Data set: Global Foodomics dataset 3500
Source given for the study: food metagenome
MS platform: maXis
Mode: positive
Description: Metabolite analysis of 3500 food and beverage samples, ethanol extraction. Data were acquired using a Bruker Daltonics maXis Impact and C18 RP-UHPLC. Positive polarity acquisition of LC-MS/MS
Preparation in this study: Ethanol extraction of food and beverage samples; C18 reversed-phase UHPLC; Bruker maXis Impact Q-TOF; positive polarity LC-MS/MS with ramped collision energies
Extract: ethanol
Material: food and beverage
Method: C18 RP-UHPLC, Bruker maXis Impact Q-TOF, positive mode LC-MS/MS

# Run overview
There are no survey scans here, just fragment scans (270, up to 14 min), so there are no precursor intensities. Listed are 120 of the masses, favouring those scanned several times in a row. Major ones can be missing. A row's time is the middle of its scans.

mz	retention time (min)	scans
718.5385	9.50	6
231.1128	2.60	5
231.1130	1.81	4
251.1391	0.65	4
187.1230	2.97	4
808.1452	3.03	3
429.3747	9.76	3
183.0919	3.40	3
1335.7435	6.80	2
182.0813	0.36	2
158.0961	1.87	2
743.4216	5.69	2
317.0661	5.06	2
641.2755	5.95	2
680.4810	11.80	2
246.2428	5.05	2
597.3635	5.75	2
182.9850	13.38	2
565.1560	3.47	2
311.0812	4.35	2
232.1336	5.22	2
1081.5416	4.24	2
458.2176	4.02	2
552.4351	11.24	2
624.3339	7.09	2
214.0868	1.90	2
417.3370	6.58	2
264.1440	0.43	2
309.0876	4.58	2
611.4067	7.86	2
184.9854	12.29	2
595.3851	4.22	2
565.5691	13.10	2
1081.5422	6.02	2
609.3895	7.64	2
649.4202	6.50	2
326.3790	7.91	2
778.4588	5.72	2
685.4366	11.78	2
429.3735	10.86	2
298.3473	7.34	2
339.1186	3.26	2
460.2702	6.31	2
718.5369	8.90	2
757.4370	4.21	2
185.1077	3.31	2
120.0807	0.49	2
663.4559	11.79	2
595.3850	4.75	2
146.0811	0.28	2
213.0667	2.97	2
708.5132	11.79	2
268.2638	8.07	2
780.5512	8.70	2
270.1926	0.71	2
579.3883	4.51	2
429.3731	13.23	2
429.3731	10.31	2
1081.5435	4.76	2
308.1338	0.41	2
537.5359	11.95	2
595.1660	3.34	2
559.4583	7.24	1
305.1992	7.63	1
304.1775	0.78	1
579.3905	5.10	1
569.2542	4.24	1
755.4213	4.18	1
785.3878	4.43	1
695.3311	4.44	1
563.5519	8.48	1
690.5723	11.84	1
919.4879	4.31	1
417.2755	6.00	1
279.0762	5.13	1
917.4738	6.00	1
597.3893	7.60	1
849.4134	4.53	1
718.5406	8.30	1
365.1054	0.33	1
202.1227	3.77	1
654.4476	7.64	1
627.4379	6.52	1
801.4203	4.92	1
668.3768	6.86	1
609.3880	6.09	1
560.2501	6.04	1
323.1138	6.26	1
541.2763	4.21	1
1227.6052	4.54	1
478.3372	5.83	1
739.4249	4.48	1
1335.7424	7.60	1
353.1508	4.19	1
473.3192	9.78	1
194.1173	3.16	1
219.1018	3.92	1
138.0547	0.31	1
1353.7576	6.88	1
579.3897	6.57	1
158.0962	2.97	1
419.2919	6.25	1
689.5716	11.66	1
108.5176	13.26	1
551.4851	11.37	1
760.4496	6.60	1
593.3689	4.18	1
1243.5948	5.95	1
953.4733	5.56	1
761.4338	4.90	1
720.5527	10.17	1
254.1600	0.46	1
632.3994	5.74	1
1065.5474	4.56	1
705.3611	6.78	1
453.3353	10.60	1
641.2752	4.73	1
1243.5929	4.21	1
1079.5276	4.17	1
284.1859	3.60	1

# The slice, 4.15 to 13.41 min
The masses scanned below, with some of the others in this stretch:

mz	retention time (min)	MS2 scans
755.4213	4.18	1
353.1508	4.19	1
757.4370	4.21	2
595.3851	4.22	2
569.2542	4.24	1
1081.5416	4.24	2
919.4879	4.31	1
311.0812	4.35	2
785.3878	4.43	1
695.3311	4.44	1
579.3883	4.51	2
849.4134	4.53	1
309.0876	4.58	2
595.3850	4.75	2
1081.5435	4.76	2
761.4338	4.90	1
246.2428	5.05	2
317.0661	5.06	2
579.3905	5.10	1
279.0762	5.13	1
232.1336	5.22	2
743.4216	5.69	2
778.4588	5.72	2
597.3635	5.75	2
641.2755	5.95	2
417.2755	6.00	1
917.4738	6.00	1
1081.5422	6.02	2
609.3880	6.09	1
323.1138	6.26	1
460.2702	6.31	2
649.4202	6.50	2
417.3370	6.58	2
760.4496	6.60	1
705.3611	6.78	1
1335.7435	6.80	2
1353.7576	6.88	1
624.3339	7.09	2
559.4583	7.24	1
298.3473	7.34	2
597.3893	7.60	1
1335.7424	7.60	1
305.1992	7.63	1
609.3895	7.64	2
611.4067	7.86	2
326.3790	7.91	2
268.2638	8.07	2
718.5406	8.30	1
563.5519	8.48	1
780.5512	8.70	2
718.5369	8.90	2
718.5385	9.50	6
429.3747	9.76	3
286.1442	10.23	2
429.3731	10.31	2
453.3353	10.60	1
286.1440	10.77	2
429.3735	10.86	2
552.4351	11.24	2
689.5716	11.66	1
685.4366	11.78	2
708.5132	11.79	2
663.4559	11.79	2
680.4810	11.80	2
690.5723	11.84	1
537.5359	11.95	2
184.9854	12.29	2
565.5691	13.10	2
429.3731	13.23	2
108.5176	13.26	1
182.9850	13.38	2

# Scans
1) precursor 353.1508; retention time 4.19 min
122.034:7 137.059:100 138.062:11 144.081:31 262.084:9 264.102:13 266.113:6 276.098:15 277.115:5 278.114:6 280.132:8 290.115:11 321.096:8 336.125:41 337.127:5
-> Ion C20H21N2O4+, likely [M+H]+ of C20H20N2O4; structure open.
Peak formulas, by exact mass: 137.059 C8H9O2+; 144.081 C10H10N+; 264.102 C17H14NO2+ (C3H7NO2 lost); 280.132 C18H18NO2+ (C2H3NO2 lost); 336.125 C20H18NO4+ (NH3 lost)

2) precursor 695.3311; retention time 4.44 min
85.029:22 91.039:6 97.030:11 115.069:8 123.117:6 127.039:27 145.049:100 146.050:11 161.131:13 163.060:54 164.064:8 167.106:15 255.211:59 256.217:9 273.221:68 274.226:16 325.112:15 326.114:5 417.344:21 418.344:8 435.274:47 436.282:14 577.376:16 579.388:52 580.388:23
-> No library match. No formula scored well. Low-mass fragments fit 127.039 C6H7O3+, 123.117 C9H15+, 91.039 C3H7O3+.

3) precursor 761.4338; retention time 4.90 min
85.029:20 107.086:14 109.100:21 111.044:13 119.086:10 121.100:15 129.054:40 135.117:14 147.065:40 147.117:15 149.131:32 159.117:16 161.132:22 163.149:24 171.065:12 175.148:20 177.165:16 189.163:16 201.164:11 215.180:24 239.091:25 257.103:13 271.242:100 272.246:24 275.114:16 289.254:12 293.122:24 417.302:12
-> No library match. No formula scored well. Low-mass fragments fit 163.149 C12H19+, 161.132 C12H17+, 159.117 C12H15+, 147.117 C11H15+, 135.117 C10H15+, 121.100 C9H13+, 119.086 C9H11+, 111.044 C6H7O2+, 109.100 C8H13+, 107.086 C8H11+, 85.029 C4H5O2+.

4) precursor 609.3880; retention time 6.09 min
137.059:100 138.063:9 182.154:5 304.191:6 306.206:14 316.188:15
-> Ion formula probably C34H54N2NaO6+. This ion alone may not settle the call.
Peak formulas, by exact mass: 137.059 C8H9O2+; 182.154 C11H20NO+; 304.191 C18H26NO3+; 306.206 C18H28NO3+; 316.188 C17H27NNaO3+

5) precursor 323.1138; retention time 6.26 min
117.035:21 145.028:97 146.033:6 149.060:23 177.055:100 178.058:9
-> Tentatively COc1cc(C=CC(=O)OC2C(C)OC(O)C(O)C2O)ccc1O or a related isomer (C16H20O8, [M+H-H2O]+). Likely class: Cinnamic acids and derivatives.
Peak formulas, by exact mass: 145.028 C9H5O2+; 149.060 C9H9O2+; 177.055 C10H9O3+
Ranked candidates for C16H20O8 [M+H-H2O]+: COc1cc(C=CC(=O)OC2C(C)OC(O)C(O)C2O)ccc1O, p=23%; COc1cc(C=CC(=O)OC2C(O)C(C)OC(O)C2O)ccc1O, p=6%; COc1cc(C=CC(=O)OC2C(O)OC(C)C(O)C2O)ccc1O, p=6%; other, p=65%

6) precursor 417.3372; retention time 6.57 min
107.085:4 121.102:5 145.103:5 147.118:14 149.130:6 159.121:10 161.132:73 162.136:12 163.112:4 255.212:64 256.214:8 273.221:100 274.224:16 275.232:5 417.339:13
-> [M+H]+ of C27H44O3; best candidate, uncertain: Tigogenin, CC1CCC2(OC1)OC1CC3C4CCC5CC(O)CCC5(C)C4CCC3(C)C1C2C. Likely class: Prenol lipids. A better scan would help confirm this.
Peak formulas, by exact mass: 107.085 C8H11+; 121.102 C9H13+; 161.132 C12H17+; 163.112 C11H15O+; 273.221 C19H29O+; 417.339 precursor
Ranked candidates for C27H44O3 [M+H]+: Tigogenin, CC1CCC2(OC1)OC1CC3C4CCC5CC(O)CCC5(C)C4CCC3(C)C1C2C, p=54%; CC1CCC2(OC1)OC1CC3C4CCC5CCC(O)CC5(C)C4CCC3(C)C1C2C, p=9%; other, p=37%

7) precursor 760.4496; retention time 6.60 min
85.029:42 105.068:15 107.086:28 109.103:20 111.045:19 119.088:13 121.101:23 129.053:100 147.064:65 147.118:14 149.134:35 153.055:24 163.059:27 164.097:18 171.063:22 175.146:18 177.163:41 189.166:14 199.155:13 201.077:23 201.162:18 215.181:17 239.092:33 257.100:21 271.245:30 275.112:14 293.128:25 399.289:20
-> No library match. No formula scored well. Low-mass fragments fit 153.055 C8H9O3+, 121.101 C9H13+, 111.045 C6H7O2+, 107.086 C8H11+, 85.029 C4H5O2+.

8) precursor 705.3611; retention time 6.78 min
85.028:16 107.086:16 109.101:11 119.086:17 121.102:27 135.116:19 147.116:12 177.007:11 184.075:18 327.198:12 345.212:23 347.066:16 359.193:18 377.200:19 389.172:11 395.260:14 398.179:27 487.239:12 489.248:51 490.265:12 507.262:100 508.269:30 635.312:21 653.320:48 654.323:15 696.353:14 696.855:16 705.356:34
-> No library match. No formula scored well. Low-mass fragments fit 147.116 C11H15+, 135.116 C10H15+, 119.086 C9H11+, 109.101 C8H13+, 85.028 C4H5O2+.

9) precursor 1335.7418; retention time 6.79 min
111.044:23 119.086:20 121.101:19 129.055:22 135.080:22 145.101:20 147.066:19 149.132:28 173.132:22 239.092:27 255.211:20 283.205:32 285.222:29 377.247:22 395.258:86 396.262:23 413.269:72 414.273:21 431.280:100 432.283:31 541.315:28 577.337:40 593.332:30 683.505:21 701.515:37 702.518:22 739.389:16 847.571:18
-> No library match. No formula scored well. Low-mass fragments fit 173.132 C13H17+, 149.132 C11H17+, 145.101 C11H13+, 135.080 C9H11O+, 129.055 C6H9O3+, 121.101 C9H13+, 119.086 C9H11+.

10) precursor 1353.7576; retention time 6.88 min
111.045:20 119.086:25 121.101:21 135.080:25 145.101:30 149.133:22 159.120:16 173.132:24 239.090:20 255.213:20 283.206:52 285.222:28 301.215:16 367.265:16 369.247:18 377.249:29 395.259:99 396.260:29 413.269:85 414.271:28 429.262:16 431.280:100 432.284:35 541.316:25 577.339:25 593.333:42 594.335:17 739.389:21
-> Ion formula probably C70H113O25+.
Peak formulas, by exact mass: 119.086 C9H11+; 121.101 C9H13+; 135.080 C9H11O+; 145.101 C11H13+; 149.133 C11H17+; 173.132 C13H17+; 239.090 C12H15O5+; 283.206 C20H27O+; 285.222 C20H29O+; 301.215 C20H29O2+; 369.247 C17H37O8+; 377.249 C26H33O2+; 395.259 C26H35O3+; 413.269 C26H37O4+; 429.262 C26H37O5+; 431.280 C26H39O5+

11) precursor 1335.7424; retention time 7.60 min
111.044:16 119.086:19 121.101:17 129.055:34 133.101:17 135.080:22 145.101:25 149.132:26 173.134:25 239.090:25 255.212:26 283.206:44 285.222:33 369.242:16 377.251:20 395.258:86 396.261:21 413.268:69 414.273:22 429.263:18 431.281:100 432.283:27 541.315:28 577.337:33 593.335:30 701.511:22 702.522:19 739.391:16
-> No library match. No formula scored well. Low-mass fragments fit 149.132 C11H17+, 145.101 C11H13+, 135.080 C9H11O+, 133.101 C10H13+, 129.055 C6H9O3+, 121.101 C9H13+, 119.086 C9H11+, 111.044 C6H7O2+.

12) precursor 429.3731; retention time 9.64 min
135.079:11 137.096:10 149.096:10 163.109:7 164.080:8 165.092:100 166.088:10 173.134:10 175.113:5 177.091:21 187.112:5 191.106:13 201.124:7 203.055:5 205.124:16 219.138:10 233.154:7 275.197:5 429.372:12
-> Composition C29H49O2+; not identified further. A better scan would help confirm this.

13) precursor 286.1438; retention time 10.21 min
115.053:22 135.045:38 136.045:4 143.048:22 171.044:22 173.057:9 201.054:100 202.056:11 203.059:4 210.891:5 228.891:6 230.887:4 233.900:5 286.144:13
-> Composition C17H20NO3+; not identified further. Likely class: Benzodioxoles. A better scan would help confirm this.
Peak formulas, by exact mass: 115.053 C9H7+; 135.045 C8H7O2+; 171.044 C11H7O2+; 201.054 C12H9O3+ (C5H11N lost); 286.144 precursor

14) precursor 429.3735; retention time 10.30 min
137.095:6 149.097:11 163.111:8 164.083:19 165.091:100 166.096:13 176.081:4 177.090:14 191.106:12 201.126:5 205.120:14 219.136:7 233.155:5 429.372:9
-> Composition C29H49O2+; not identified further. Likely class: Prenol lipids. A better scan would help confirm this.
Peak formulas, by exact mass: 137.095 C9H13O+; 149.097 C10H13O+; 163.111 C11H15O+; 164.083 C10H12O2+•; 165.091 C10H13O2+; 177.090 C11H13O2+; 191.106 C12H15O2+; 429.372 precursor
Ranked candidates for C29H48O2 [M+H]+: Cc1c(C)c2c(c(C)c1O)CCC(C)(C=CCC(C)CCCC(C)CCCC(C)C)O2, p=23%; other, p=77%

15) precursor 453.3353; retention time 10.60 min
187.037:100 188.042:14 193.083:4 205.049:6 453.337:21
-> Ion formula probably C28H46NaO3+.
Peak formulas, by exact mass: 187.037 C9H8NaO3+; 193.083 C9H14NaO3+; 453.337 precursor
Ranked candidates for C28H46O3 [M+Na]+: Cc1c(O)cc2c(c1C=O)OC(C)(CCCC(C)CCCC(C)CCCC(C)C)CC2, p=11%; Cc1cc(O)c(C=O)c2c1OC(C)(CCCC(C)CCCC(C)CCCC(C)C)CC2, p=10%; CC(=O)c1c(O)ccc2c1OC(C)(CCCC(C)CCCC(C)CCCC(C)C)CC2, p=6%; CC(=O)c1cc2c(cc1O)OC(C)(CCCC(C)CCCC(C)CCCC(C)C)CC2, p=4%; other, p=69%

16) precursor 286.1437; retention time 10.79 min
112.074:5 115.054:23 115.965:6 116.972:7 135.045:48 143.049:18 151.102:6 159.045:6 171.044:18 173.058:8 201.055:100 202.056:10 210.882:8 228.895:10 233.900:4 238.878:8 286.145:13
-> Composition C17H20NO3+; not identified further. Likely class: Benzodioxoles. A better scan would help confirm this.
Peak formulas, by exact mass: 115.054 C9H7+; 135.045 C8H7O2+; 143.049 C10H7O+; 171.044 C11H7O2+; 201.055 C12H9O3+ (C5H11N lost); 286.145 precursor

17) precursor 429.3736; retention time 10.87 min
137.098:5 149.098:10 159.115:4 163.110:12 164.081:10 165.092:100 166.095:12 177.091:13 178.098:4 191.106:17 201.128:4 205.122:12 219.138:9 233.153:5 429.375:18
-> Ion C29H49O2+, likely [M+H]+ of C29H48O2; structure open. Likely class: Prenol lipids.
Peak formulas, by exact mass: 165.092 C10H13O2+; 177.091 C11H13O2+; 191.106 C12H15O2+; 201.128 C14H17O+; 205.122 C13H17O2+; 219.138 C14H19O2+; 233.153 C15H21O2+; 429.375 precursor

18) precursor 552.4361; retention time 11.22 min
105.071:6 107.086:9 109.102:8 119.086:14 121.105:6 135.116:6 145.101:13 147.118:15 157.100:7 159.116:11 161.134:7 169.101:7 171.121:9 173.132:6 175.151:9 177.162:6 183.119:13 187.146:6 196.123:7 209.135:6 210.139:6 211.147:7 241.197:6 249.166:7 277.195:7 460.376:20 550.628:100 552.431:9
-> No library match. No formula scored well. Low-mass fragments fit 173.132 C13H17+, 169.101 C13H13+, 157.100 C12H13+, 145.101 C11H13+, 119.086 C9H11+, 109.102 C8H13+, 107.086 C8H11+.

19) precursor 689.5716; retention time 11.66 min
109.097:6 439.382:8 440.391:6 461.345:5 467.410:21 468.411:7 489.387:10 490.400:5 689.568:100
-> Composition C41H78NaO6+; not identified further. A better scan would help confirm this.

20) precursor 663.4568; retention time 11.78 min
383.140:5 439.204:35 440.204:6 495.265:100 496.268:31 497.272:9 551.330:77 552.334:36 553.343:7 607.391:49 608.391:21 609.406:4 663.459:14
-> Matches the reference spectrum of Tris(2,4-di-tert-butylphenyl)phosphate. Formula C42H63O4P, ion [M+H]+, structure CC(C)(C)c1ccc(OP(=O)(Oc2ccc(C(C)(C)C)cc2C(C)(C)C)Oc2ccc(C(C)(C)C)cc2C(C)(C)C)c(C(C)(C)C)c1. Belongs to Organic acids and derivatives / Organic phosphoric acids and derivatives.
Peak formulas, by exact mass: 383.140 C22H24O4P+; 439.204 C26H32O4P+; 495.265 C30H40O4P+; 551.330 C34H48O4P+; 607.391 C38H56O4P+ (C4H8 lost); 663.459 precursor

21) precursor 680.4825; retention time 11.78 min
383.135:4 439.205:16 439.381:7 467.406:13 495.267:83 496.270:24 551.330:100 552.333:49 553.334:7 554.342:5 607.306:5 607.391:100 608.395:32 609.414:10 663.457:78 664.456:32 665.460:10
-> Elutes with scan 20, and the two masses fit one molecule, C42H63O4P, as [M+H]+ there and [M+NH4]+ here. Likely Tris(2,4-di-tert-butylphenyl)phosphate, CC(C)(C)c1ccc(OP(=O)(Oc2ccc(C(C)(C)C)cc2C(C)(C)C)Oc2ccc(C(C)(C)C)cc2C(C)(C)C)c(C(C)(C)C)c1 (C42H63O4P, [M+NH4]+). Likely class: Organic phosphoric acids and derivatives.
Peak formulas, by exact mass: 439.205 C26H32O4P+; 495.267 C30H40O4P+; 551.330 C34H48O4P+; 607.391 C38H56O4P+ (C4H11N lost)
Ranked candidates for C42H63O4P [M+NH4]+: Tris(2,4-di-tert-butylphenyl)phosphate, CC(C)(C)c1ccc(OP(=O)(Oc2ccc(C(C)(C)C)cc2C(C)(C)C)Oc2ccc(C(C)(C)C)cc2C(C)(C)C)c(C(C)(C)C)c1, p=80%; other, p=20%

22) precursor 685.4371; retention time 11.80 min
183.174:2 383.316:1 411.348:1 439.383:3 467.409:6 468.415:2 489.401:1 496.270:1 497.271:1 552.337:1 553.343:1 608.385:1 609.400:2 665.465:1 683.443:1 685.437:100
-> Appears at about the same time as scan 20, and together they fit one molecule, C42H63O4P, as [M+H]+ there and [M+Na]+ here. That would make the ion C42H63NaO4P+.

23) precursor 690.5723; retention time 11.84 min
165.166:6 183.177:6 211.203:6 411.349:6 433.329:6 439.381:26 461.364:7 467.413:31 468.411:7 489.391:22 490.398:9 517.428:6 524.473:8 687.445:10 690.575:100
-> Composition C41H78NaO6+; not identified further. The selected precursor is its M+1 isotope peak.

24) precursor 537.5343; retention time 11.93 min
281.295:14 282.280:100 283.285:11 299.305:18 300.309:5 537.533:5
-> Tentatively N-[2-(hexadecanoylamino)ethyl]hexadecanamide, CCCCCCCCCCCCCCCC(=O)NCCNC(=O)CCCCCCCCCCCCCCC or a related isomer (C34H68N2O2, [M+H]+). Likely class: Fatty Acyls.
Peak formulas, by exact mass: 281.295 C18H37N2+; 282.280 C18H36NO+; 299.305 C18H39N2O+; 537.533 precursor

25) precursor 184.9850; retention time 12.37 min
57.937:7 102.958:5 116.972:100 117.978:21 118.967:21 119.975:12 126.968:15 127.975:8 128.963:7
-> Likely inorganic or metal-containing ion.

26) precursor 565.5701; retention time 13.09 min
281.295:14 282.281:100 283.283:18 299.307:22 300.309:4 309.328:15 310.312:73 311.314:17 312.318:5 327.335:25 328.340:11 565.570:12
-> Composition C36H73N2O2+; not identified further. A better scan would help confirm this.

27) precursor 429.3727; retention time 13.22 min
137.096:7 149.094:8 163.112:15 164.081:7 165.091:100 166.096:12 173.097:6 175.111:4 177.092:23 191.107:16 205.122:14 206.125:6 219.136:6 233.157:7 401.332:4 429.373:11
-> Ion C29H49O2+, likely [M+H]+ of C29H48O2; structure open. Likely class: Prenol lipids.
Peak formulas, by exact mass: 137.096 C9H13O+; 163.112 C11H15O+; 165.091 C10H13O2+; 175.111 C12H15O+; 177.092 C11H13O2+; 191.107 C12H15O2+; 205.122 C13H17O2+; 429.373 precursor

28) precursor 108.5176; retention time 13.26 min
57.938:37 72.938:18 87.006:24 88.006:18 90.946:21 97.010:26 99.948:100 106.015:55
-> Likely inorganic or metal-containing ion. A better scan would help confirm this.

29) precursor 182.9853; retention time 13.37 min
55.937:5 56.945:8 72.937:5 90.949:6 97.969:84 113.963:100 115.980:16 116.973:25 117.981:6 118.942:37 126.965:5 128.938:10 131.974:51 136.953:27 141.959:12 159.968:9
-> Likely inorganic or metal-containing ion.

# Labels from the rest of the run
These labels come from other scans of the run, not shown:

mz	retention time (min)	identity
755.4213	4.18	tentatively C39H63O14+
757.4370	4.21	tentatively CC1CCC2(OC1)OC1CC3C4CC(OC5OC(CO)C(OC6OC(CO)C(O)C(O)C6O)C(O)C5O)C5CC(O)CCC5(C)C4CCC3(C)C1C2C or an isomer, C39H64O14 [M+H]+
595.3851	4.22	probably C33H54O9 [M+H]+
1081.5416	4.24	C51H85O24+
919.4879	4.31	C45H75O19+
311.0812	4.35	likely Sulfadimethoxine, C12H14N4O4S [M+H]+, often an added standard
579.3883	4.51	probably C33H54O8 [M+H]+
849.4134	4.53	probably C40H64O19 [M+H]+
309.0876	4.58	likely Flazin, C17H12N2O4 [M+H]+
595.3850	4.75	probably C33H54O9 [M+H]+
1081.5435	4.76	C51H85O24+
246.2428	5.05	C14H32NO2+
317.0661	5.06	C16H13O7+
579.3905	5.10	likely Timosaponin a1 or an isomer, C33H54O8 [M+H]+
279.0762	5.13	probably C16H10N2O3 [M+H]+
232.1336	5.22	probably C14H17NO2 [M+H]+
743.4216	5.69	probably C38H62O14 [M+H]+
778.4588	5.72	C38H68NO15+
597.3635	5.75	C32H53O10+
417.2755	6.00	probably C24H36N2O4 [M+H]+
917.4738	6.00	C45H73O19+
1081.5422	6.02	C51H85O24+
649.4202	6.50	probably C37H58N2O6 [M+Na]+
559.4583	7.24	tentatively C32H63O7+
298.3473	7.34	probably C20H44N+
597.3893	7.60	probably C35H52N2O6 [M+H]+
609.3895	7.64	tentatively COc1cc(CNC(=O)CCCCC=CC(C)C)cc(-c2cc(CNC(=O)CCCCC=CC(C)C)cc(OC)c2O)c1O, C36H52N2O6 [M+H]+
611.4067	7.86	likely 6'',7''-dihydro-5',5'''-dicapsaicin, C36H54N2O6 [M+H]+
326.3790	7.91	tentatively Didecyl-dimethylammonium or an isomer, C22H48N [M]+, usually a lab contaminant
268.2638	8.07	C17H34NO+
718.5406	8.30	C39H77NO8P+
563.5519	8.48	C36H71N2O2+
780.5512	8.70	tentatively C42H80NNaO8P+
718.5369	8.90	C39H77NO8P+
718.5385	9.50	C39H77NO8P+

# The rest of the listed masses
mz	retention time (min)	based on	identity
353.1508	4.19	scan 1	probably C20H20N2O4 [M+H]+
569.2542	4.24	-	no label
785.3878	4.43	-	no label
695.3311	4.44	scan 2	no label
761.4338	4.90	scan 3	no label
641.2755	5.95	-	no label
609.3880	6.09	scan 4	tentatively C34H54N2NaO6+
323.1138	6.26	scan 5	tentatively COc1cc(C=CC(=O)OC2C(C)OC(O)C(O)C2O)ccc1O or an isomer, C16H20O8 [M+H-H2O]+
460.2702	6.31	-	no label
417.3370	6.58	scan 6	tentatively Tigogenin, C27H44O3 [M+H]+
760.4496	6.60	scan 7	no label
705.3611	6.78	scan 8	no label
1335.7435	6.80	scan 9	no label
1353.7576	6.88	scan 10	tentatively C70H113O25+
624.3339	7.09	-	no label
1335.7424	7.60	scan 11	no label
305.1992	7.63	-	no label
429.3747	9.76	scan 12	probably C29H49O2+
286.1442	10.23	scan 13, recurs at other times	probably C17H20NO3+ (perhaps background, or a peak's tail)
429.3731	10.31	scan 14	probably C29H49O2+
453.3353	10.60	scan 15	tentatively C28H46NaO3+
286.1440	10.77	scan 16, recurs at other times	probably C17H20NO3+ (perhaps background, or a peak's tail)
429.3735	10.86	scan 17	probably C29H48O2 [M+H]+
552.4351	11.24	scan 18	no label
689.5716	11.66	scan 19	probably C41H78NaO6+
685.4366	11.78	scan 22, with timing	probably [M+Na]+ of the molecule that gives 663.4559 (putatively Tris(2,4-di-tert-butylphenyl)phosphate), usually a lab contaminant
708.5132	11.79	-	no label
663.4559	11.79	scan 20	putatively Tris(2,4-di-tert-butylphenyl)phosphate, C42H63O4P [M+H]+, usually a lab contaminant
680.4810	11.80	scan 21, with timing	probably [M+NH4]+ of the molecule that gives 663.4559 (putatively Tris(2,4-di-tert-butylphenyl)phosphate), usually a lab contaminant
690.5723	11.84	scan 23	perhaps an isotope peak of C41H78NaO6+
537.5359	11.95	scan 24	tentatively N-[2-(hexadecanoylamino)ethyl]hexadecanamide or an isomer, C34H68N2O2 [M+H]+, usually a lab contaminant
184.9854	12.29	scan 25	probably an inorganic or metal-containing ion
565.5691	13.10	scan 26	probably C36H73N2O2+
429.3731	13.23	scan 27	probably C29H48O2 [M+H]+
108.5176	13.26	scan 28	probably an inorganic or metal-containing ion
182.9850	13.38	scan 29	probably an inorganic or metal-containing ion

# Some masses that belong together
- At 11.79 min, 3 masses probably come from one molecule, putatively Tris(2,4-di-tert-butylphenyl)phosphate (C42H63O4P), usually a lab contaminant: 663.4559 [M+H]+, 685.4366 [M+Na]+ and 680.4810 [M+NH4]+.